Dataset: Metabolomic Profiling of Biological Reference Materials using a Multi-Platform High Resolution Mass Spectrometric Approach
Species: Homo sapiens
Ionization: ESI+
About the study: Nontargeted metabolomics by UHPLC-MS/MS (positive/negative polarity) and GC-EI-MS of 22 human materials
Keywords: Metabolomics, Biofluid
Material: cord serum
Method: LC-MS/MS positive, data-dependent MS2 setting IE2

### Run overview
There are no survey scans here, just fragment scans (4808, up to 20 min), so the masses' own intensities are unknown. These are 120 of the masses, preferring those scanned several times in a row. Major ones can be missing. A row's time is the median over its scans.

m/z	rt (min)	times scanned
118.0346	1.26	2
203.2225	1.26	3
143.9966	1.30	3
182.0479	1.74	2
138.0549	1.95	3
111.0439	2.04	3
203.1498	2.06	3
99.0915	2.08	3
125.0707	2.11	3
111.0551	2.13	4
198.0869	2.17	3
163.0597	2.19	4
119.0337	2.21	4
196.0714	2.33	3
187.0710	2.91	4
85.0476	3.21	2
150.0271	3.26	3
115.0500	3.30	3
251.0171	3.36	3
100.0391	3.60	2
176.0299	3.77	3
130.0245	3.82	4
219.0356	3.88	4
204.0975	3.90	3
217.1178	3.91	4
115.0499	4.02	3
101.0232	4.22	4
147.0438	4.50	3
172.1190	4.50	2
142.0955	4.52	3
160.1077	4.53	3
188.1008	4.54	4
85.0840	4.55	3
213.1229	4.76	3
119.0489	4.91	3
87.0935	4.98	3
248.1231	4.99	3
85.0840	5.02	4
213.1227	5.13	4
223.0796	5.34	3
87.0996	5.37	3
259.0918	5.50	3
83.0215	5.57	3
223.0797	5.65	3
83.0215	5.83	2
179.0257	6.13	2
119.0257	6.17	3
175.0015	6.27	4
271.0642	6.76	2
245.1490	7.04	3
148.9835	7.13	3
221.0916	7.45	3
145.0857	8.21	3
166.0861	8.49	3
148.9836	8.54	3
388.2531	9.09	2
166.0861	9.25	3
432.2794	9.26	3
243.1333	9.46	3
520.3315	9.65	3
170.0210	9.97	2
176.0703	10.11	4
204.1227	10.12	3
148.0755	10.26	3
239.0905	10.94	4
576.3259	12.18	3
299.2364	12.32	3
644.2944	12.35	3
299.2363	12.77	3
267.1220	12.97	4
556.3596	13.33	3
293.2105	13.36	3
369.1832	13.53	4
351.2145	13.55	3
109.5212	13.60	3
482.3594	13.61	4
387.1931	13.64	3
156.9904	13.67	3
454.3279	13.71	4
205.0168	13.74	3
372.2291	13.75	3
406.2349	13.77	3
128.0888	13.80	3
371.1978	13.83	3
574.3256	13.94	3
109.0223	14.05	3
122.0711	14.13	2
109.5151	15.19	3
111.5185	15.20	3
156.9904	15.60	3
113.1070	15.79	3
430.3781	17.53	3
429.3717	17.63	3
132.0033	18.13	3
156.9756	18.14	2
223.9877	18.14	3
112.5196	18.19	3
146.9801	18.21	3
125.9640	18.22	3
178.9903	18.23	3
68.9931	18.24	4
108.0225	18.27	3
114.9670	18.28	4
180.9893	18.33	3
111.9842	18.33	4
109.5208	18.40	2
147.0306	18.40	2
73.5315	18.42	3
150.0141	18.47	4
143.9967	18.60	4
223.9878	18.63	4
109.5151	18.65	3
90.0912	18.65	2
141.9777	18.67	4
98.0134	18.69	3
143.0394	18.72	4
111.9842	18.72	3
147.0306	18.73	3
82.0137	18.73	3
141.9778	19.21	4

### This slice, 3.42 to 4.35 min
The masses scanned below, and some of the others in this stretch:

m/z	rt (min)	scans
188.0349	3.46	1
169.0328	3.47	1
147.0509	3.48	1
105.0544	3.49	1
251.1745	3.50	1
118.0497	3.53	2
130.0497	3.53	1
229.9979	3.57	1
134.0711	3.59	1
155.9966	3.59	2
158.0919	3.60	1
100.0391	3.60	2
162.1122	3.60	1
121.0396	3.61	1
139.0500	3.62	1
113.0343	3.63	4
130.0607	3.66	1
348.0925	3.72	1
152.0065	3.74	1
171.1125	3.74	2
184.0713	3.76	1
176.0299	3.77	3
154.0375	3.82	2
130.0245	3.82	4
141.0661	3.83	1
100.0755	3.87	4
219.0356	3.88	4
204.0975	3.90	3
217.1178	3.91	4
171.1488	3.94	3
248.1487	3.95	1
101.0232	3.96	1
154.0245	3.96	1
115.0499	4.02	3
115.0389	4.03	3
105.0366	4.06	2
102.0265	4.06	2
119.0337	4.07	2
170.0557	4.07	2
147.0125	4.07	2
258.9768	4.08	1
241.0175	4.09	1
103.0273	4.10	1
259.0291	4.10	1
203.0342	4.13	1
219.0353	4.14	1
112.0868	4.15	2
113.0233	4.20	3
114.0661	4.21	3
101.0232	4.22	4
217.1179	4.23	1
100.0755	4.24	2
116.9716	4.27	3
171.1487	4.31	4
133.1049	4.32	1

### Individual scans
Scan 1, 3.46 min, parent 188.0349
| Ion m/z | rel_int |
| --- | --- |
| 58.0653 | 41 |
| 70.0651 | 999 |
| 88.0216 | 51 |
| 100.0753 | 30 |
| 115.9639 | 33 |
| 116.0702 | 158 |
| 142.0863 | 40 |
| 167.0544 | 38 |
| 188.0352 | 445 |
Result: C5H11NNaO3S+; most likely C5H11NO3S as [M+Na]+. No structure assigned. This ion alone may not settle the call.
Fragment ions:
  58.0653 C3H8N+ (C2H3NaO3S lost)
  70.0651 C4H8N+ (CH3NaO3S lost)
  88.0216 C3H6NS+ (C2H5NaO3 lost)
  116.0702 C5H10NO2+ (HNaOS lost)
  188.0352 precursor

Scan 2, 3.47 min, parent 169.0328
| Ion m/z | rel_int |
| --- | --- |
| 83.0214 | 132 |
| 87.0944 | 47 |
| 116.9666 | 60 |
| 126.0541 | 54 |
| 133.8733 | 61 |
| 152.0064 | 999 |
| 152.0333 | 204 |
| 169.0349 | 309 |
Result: Tentatively Triuret, NC(=O)NC(=O)NC(N)=O (C3H6N4O3, [M+Na]+).
Candidates for C3H6N4O3 [M+Na]+, with the chance of each:
  Triuret, NC(=O)NC(=O)NC(N)=O (53%)
  other (47%)
Fragment ions:
  152.0064 C3H3N3NaO3+ (NH3 lost)
  169.0349 precursor

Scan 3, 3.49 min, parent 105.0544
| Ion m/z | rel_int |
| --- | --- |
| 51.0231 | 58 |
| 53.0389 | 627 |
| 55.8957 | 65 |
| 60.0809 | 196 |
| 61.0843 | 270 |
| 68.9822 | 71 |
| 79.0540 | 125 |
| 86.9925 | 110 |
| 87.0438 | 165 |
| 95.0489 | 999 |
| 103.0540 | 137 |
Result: C4H9O3+; most likely C4H8O3 as [M+H]+. No structure assigned.

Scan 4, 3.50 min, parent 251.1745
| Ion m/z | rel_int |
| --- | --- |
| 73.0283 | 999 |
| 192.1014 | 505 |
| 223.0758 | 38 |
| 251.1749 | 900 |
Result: Ion formula probably C14H23N2O2+.
Candidates for C14H23N2O2 [M]+, with the chance of each:
  2-[(2S)-2-amino-3-phenylpropanoyl]oxyethyl-trimethylazanium, C[N+](C)(C)CCOC(=O)C(N)Cc1ccccc1 (34%)
  other (66%)
Fragment ions:
  73.0283 C3H5O2+ (C11H18N2 lost)
  192.1014 C11H14NO2+ (C3H9N lost)
  251.1749 precursor

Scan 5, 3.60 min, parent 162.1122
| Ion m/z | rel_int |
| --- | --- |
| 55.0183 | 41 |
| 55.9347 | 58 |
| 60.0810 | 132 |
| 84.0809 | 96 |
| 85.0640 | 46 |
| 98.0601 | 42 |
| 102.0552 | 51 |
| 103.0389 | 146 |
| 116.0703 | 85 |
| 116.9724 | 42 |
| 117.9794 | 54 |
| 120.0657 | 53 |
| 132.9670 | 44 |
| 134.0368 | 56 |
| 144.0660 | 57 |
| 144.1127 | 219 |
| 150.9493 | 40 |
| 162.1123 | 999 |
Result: Composition C7H16NO3+; not identified further.
Fragment ions:
  55.0183 C3H3O+
  60.0810 C3H10N+ (C4H6O3 lost)
  84.0809 C5H10N+ (C2H6O3 lost)
  85.0640 C5H9O+ (C2H7NO2 lost)
  98.0601 C5H8NO+
  102.0552 C4H8NO2+ (C3H8O lost)
  103.0389 C4H7O3+ (C3H9N lost)
  116.0703 C5H10NO2+ (C2H6O lost)
  120.0657 C4H10NO3+ (C3H6 lost)
  162.1123 precursor

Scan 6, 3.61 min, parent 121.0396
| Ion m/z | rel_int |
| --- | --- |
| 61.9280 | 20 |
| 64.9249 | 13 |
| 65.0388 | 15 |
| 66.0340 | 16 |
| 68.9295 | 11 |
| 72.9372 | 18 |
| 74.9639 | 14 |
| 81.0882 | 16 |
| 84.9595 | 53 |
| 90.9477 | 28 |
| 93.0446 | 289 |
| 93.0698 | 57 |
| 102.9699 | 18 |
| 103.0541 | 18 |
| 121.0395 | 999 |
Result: Composition C6H5N2O+; not identified further.
Fragment ions:
  65.0388 C5H5+ (CN2O lost)
  66.0340 C4H4N+ (C2HNO lost)
  93.0446 C5H5N2+ (CO lost)
  121.0395 precursor

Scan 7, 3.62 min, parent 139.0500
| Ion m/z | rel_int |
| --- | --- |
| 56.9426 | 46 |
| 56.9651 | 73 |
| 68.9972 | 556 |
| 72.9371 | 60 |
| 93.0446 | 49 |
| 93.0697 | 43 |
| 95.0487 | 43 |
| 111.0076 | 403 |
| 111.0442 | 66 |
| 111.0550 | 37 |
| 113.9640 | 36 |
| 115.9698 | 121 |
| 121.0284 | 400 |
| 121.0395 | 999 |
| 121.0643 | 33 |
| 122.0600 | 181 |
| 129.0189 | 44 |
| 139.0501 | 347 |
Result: C6H7N2O2+; most likely C6H6N2O2 as [M+H]+. No structure assigned.
Candidates for C6H6N2O2 [M+H]+, with the chance of each:
  2-aminonicotinic acid, Nc1ncccc1C(=O)O (27%)
  Urocanic acid, O=C(O)C=Cc1cnc[nH]1 (11%)
  2-methanimidoyl-1H-pyrrole-3-carboxylic acid, N=Cc1[nH]ccc1C(=O)O (4%)
  1H-diazepine-5-carboxylic acid, O=C(O)C1=CC=NNC=C1 (3%)
  other (55%)
Fragment ions:
  68.9972 C3HO2+ (C3H6N2 lost)
  93.0446 C5H5N2+ (CH2O2 lost)
  121.0395 C6H5N2O+ (H2O lost)
  139.0501 precursor

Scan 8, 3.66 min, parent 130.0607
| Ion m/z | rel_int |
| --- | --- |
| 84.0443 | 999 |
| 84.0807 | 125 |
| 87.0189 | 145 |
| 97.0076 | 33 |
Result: Composition C4H8N3O2+; not identified further.

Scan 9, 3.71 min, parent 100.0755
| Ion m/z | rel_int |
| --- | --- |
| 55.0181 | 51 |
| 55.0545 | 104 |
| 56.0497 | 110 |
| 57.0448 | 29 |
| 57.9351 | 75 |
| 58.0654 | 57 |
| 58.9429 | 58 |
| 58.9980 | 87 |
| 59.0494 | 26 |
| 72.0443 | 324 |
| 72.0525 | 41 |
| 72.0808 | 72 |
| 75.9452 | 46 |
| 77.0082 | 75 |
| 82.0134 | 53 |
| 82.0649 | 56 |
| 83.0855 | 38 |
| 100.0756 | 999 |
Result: Composition C5H10NO+; not identified further.
Candidates for C5H11NO2 [M+H-H2O]+, with the chance of each:
  VALINE, CC(C)C(N)C(=O)O (5%)
  5-aminopentanoate, NCCCCC(=O)O (4%)
  2-amino-4-hydroxypentan-3-one, CC(N)C(=O)C(C)O (4%)
  other (87%)
Fragment ions:
  55.0181 C3H3O+ (C2H7N lost)
  55.0545 C4H7+ (CH3NO lost)
  56.0497 C3H6N+ (C2H4O lost)
  58.0654 C3H8N+ (C2H2O lost)
  59.0494 C3H7O+ (C2H3N lost)
  72.0443 C3H6NO+ (C2H4 lost)
  72.0808 C4H10N+ (CO lost)
  82.0649 C5H8N+ (H2O lost)
  100.0756 precursor

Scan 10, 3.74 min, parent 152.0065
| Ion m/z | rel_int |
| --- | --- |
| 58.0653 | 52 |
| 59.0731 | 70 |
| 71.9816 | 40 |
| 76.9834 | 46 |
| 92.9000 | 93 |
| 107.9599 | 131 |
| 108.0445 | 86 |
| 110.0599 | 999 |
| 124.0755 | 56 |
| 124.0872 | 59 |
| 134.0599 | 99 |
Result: Composition C3H3N3NaO3+; not identified further. This ion alone may not settle the call.

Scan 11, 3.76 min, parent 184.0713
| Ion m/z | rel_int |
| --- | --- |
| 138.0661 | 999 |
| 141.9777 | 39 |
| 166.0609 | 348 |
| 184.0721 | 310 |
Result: C7H10N3O3+; most likely C7H9N3O3 as [M+H]+. No structure assigned.
Fragment ions:
  138.0661 C6H8N3O+ (CH2O2 lost)
  166.0609 C7H8N3O2+ (H2O lost)
  184.0721 precursor

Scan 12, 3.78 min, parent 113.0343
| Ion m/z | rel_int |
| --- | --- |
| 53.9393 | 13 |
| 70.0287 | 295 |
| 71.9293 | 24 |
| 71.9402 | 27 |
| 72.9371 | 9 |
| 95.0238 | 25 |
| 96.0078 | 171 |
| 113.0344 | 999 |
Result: [M+H]+, C4H4N2O2, O=c1cc[nH]c(=O)[nH]1, Uracil [level 2].
Fragment ions:
  70.0287 C3H4NO+ (HNCO lost)
  95.0238 C4H3N2O+ (H2O lost)
  96.0078 C4H2NO2+ (NH3 lost)
  113.0344 precursor

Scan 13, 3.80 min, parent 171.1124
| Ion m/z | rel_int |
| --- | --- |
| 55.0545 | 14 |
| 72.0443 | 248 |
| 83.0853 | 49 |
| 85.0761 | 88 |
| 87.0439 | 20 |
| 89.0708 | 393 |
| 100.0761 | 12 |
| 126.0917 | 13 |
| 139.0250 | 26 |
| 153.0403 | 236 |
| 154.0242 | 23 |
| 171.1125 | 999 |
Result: Composition C8H15N2O2+; not identified further.
Fragment ions:
  72.0443 C3H6NO+ (C5H9NO lost)
  83.0853 C6H11+ (C2H4N2O2 lost)
  85.0761 C4H9N2+ (C4H6O2 lost)
  87.0439 C4H7O2+ (C4H8N2 lost)
  89.0708 C3H9N2O+ (C5H6O lost)
  171.1125 precursor

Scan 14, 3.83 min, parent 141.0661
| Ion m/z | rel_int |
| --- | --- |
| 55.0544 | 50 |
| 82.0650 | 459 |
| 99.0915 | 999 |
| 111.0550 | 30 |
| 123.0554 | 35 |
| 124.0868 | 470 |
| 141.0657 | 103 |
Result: Small ions: 82.0650 C5H8N+, 55.0544 C4H7+.

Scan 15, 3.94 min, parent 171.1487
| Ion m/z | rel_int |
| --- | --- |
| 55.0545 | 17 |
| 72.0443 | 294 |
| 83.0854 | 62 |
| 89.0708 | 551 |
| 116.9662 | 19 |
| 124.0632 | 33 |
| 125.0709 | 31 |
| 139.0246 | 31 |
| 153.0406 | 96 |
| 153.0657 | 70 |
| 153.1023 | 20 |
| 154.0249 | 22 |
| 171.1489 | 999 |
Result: C9H19N2O+; most likely C9H18N2O as [M+H]+. No structure assigned.
Candidates for C9H18N2O [M+H]+, with the chance of each:
  3-Cyclohexyl-1,1-dimethylurea, CN(C)C(=O)NC1CCCCC1 (35%)
  other (65%)
Fragment ions:
  72.0443 C3H6NO+ (C6H13N lost)
  83.0854 C6H11+ (C3H8N2O lost)
  89.0708 C3H9N2O+ (C6H10 lost)
  171.1489 precursor

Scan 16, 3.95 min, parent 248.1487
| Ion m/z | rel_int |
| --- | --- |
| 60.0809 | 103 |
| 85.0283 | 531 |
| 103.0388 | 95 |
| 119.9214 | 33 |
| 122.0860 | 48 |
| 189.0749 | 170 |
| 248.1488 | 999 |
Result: Fragments are those of a acylcarnitine. Mass fits CAR 4:0;O, C11H21NO5, as [M+H]+.
Fragment ions:
  60.0809 C3H10N+ (C8H12O5 lost)
  85.0283 C4H5O2+ (C7H17NO3 lost)
  103.0388 C4H7O3+ (C7H15NO2 lost)
  189.0749 C8H13O5+ (C3H9N lost)
  248.1488 precursor

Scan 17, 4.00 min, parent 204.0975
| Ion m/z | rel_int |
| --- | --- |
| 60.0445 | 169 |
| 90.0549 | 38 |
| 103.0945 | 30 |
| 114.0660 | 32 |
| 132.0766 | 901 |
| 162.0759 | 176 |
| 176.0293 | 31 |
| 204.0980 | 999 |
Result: C7H14N3O4+; most likely C7H13N3O4 as [M+H]+. No structure assigned.
Candidates for C7H13N3O4 [M+H]+, with the chance of each:
  2-[2-[carbamimidoyl(methyl)amino]acetyl]oxypropanoic acid, CC(OC(=O)CN(C)C(=N)N)C(=O)O (45%)
  [2-[carbamimidoyl(methyl)amino]acetyl] 2-hydroxypropanoate, CC(O)C(=O)OC(=O)CN(C)C(=N)N (4%)
  other (51%)
Fragment ions:
  60.0445 C2H6NO+ (C5H8N2O3 lost)
  90.0549 C3H8NO2+ (C4H6N2O2 lost)
  132.0766 C4H10N3O2+ (C3H4O2 lost)
  162.0759 C6H12NO4+ (CH2N2 lost)
  204.0980 precursor

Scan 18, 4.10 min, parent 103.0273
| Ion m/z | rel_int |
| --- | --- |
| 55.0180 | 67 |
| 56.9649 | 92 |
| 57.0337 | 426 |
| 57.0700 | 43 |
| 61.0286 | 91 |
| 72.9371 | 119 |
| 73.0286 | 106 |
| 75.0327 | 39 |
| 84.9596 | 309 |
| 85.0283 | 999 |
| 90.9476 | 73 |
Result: Small ions: 73.0286 C3H5O2+, 61.0286 C2H5O2+, 57.0337 C3H5O+, 55.0180 C3H3O+.

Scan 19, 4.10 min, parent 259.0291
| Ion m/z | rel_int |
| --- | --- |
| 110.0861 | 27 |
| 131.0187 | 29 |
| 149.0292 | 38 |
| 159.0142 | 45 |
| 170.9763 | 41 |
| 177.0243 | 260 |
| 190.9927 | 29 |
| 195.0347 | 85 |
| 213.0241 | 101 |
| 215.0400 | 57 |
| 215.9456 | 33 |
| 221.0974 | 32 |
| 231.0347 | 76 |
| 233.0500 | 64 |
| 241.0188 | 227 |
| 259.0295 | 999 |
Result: Losses from the precursor: H2O to 241.0188, CO to 231.0347, CO2 to 215.0400, CH2O2 to 213.0241. Candidate ion formulas, none certain: C10H12ClN2O2S+, score 0.62; C9H12N2O3PS+, score 0.10. Top candidate: [M+H]+ of C10H11ClN2O2S. Assuming C10H12ClN2O2S+: fragment formulas: 241.0188 C10H10ClN2OS+, 231.0347 C9H12ClN2OS+, 215.0400 C9H12ClN2S+, 213.0241 C9H10ClN2S+, 190.9927 C7H8ClO2S+, 177.0243 C6H10ClN2S+.

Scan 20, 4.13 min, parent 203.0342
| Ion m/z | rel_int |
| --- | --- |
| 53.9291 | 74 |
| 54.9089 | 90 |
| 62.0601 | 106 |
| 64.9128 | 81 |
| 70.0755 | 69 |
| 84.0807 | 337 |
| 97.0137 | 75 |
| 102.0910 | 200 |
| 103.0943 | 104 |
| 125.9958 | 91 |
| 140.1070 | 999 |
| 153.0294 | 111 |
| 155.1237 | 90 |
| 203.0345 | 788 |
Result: Small ions: 62.0601 C2H8NO+.

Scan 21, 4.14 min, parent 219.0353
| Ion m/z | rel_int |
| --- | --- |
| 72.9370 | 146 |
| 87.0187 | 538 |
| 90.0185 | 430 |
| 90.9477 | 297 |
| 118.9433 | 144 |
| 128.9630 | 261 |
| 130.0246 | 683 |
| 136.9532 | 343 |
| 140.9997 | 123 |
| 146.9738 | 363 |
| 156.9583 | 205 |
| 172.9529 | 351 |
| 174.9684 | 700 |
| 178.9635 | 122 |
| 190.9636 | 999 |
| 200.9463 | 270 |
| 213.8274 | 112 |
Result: Likely inorganic or metal-containing ion.

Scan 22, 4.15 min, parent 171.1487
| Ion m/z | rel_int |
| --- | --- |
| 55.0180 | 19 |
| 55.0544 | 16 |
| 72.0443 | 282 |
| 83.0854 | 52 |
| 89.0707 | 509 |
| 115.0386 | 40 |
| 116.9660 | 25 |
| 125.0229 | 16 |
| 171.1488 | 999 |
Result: C9H19N2O+; most likely C9H18N2O as [M+H]+. No structure assigned.
Candidates for C9H18N2O [M+H]+, with the chance of each:
  3-Cyclohexyl-1,1-dimethylurea, CN(C)C(=O)NC1CCCCC1 (28%)
  other (72%)
Fragment ions:
  72.0443 C3H6NO+ (C6H13N lost)
  83.0854 C6H11+ (C3H8N2O lost)
  89.0707 C3H9N2O+ (C6H10 lost)
  171.1488 precursor

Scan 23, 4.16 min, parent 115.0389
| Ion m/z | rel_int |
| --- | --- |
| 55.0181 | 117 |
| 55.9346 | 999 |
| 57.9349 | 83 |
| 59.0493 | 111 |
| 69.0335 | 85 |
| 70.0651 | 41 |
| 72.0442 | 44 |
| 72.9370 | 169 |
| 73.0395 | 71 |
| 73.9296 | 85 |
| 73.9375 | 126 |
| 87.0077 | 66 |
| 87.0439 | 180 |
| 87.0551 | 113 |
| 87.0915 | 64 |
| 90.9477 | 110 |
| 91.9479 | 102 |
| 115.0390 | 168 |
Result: Composition C5H7O3+; not identified further. A better scan would help confirm this. Some main peaks are unassigned, so the spectrum may be mixed.

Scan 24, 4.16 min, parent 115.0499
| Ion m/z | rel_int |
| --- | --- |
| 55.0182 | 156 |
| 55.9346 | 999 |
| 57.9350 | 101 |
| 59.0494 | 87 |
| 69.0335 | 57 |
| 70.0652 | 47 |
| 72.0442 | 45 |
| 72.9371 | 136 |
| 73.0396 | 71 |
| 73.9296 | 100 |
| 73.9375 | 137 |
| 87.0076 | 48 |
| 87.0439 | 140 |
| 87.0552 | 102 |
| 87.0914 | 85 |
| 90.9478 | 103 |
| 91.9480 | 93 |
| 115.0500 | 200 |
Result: C4H7N2O2+; most likely C4H6N2O2 as [M+H]+. No structure assigned. Some main peaks are unassigned, so the spectrum may be mixed.

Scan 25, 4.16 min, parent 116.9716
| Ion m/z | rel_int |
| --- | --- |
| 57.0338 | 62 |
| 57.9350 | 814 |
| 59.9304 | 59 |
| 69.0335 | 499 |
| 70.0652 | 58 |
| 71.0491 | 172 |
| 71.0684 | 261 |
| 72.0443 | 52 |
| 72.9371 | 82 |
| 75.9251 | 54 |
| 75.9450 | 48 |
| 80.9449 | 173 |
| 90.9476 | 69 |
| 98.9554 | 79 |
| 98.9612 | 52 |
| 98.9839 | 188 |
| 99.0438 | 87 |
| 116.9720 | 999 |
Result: Likely inorganic or metal-containing ion. A better scan would help confirm this.

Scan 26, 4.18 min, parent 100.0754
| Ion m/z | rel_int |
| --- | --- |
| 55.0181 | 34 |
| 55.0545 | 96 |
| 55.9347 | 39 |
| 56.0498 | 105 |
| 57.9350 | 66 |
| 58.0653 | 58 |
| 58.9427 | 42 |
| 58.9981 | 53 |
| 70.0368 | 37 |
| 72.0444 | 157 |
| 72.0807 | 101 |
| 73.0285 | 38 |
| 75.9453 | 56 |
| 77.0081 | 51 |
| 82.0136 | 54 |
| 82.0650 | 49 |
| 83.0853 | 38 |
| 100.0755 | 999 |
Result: Composition C5H10NO+; not identified further.
Candidates for C5H11NO2 [M+H-H2O]+, with the chance of each:
  VALINE, CC(C)C(N)C(=O)O (5%)
  5-aminopentanoate, NCCCCC(=O)O (4%)
  2-amino-4-hydroxypentan-3-one, CC(N)C(=O)C(C)O (4%)
  other (87%)
Fragment ions:
  55.0181 C3H3O+ (C2H7N lost)
  55.0545 C4H7+ (CH3NO lost)
  56.0498 C3H6N+ (C2H4O lost)
  58.0653 C3H8N+ (C2H2O lost)
  72.0444 C3H6NO+ (C2H4 lost)
  72.0807 C4H10N+ (CO lost)
  82.0650 C5H8N+ (H2O lost)
  100.0755 precursor

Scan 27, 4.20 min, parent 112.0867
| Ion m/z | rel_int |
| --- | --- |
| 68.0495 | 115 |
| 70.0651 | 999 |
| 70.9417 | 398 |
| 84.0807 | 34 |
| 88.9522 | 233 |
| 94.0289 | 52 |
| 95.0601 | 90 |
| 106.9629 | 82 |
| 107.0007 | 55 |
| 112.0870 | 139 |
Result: C5H10N3+; most likely C5H9N3 as [M+H]+. No structure assigned.
Candidates for C5H9N3 [M+H]+, with the chance of each:
  2,5-dihydropyrrole-1-carboximidamide, N=C(N)N1CC=CC1 (23%)
  pyrrolidin-2-ylcyanamide, N#CNC1CCCN1 (23%)
  other (54%)
Fragment ions:
  68.0495 C4H6N+ (CH4N2 lost)
  70.0651 C4H8N+ (CH2N2 lost)
  95.0601 C5H7N2+ (NH3 lost)
  112.0870 precursor

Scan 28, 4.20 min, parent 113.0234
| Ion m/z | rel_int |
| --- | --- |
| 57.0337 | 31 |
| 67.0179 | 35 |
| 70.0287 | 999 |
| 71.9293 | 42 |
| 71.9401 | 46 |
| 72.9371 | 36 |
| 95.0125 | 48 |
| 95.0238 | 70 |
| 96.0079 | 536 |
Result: Ion formula probably C5H5O3+.

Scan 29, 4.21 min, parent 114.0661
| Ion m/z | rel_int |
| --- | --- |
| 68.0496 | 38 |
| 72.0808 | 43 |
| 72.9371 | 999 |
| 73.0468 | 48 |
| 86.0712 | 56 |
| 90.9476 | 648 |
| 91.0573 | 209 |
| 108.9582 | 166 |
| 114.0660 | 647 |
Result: Composition C4H8N3O+; not identified further. A better scan would help confirm this. Some main peaks are unassigned, so the spectrum may be mixed.

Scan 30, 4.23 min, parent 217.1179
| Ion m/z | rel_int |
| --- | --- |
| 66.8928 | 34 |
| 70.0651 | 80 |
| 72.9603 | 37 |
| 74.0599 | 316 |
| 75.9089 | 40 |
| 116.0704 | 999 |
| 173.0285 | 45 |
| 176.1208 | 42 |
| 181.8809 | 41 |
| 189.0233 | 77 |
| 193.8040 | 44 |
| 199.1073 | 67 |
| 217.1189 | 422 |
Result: Likely H-thr-pro-oh, CC(O)C(N)C(=O)N1CCCC1C(=O)O or a close isomer (C9H16N2O4, [M+H]+). Likely class: Carboxylic acids and derivatives.
Fragment ions:
  70.0651 C4H8N+ (C5H9NO4 lost)
  74.0599 C3H8NO+ (C6H9NO3 lost)
  116.0704 C5H10NO2+ (C4H7NO2 lost)
  199.1073 C9H15N2O3+ (H2O lost)
  217.1189 precursor

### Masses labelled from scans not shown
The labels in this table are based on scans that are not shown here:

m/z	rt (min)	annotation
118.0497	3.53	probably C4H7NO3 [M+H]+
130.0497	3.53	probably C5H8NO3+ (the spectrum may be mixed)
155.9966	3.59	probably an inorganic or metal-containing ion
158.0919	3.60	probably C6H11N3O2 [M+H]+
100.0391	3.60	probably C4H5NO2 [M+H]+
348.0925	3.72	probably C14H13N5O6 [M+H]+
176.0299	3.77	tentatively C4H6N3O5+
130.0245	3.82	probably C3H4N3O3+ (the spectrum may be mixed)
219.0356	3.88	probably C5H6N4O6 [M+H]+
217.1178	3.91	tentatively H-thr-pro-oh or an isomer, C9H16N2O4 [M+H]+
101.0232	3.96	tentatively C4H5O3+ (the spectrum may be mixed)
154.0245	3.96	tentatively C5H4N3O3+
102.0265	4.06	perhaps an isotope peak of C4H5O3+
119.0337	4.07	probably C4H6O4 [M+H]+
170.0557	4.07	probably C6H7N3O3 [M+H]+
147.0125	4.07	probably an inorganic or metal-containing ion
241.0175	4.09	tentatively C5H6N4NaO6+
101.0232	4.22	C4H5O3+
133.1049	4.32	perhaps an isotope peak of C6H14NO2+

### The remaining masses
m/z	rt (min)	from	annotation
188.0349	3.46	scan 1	probably C5H11NO3S [M+Na]+
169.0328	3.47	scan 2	tentatively Triuret, C3H6N4O3 [M+Na]+
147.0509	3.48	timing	probably [M+H]+ of the molecule that gives 169.0328 (tentatively Triuret)
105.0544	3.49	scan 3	probably C4H8O3 [M+H]+
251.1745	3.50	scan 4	tentatively C14H23N2O2+
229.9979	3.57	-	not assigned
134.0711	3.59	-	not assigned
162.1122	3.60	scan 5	C7H16NO3+
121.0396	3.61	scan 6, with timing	probably [M+H-H2O]+ of the molecule that gives 139.0500 (C6H6N2O2)
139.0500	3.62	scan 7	probably C6H6N2O2 [M+H]+
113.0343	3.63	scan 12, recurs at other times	putatively Uracil, C4H4N2O2 [M+H]+ (perhaps background, or a peak's tail)
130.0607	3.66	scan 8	probably C4H8N3O2+
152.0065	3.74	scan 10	probably C3H3N3NaO3+
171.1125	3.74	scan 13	C8H15N2O2+
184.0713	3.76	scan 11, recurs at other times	probably C7H9N3O3 [M+H]+ (perhaps background, or a peak's tail)
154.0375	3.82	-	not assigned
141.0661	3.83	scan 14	not assigned
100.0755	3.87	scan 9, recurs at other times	C5H10NO+ (perhaps background, or a peak's tail)
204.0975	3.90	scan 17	probably C7H13N3O4 [M+H]+
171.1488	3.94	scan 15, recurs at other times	probably C9H18N2O [M+H]+ (perhaps background, or a peak's tail)
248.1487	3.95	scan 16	CAR 4:0;O, C11H21NO5 [M+H]+
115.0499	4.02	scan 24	probably C4H6N2O2 [M+H]+ (the spectrum may be mixed)
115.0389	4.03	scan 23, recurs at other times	probably C5H7O3+ (the spectrum may be mixed) (perhaps background, or a peak's tail)
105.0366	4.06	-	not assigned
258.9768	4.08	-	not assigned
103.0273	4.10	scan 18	not assigned
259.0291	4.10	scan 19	not assigned
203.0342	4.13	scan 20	not assigned
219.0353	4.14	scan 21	probably an inorganic or metal-containing ion
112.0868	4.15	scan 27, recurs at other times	probably C5H9N3 [M+H]+ (perhaps background, or a peak's tail)
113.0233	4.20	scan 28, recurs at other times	tentatively C5H5O3+ (perhaps background, or a peak's tail)
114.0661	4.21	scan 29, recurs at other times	probably C4H8N3O+ (the spectrum may be mixed) (perhaps background, or a peak's tail)
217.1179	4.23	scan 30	likely H-thr-pro-oh or an isomer, C9H16N2O4 [M+H]+
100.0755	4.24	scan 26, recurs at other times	C5H10NO+ (perhaps background, or a peak's tail)
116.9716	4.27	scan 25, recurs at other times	probably an inorganic or metal-containing ion (perhaps background, or a peak's tail)
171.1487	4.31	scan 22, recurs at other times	probably C9H18N2O [M+H]+ (perhaps background, or a peak's tail)

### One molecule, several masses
- At 3.47 min, 2 masses probably come from one molecule, tentatively Triuret (C3H6N4O3): 169.0328 [M+Na]+ and 147.0509 [M+H]+.
- At 3.62 min, 2 masses probably come from one molecule, C6H6N2O2: 139.0500 [M+H]+ and 121.0396 [M+H-H2O]+.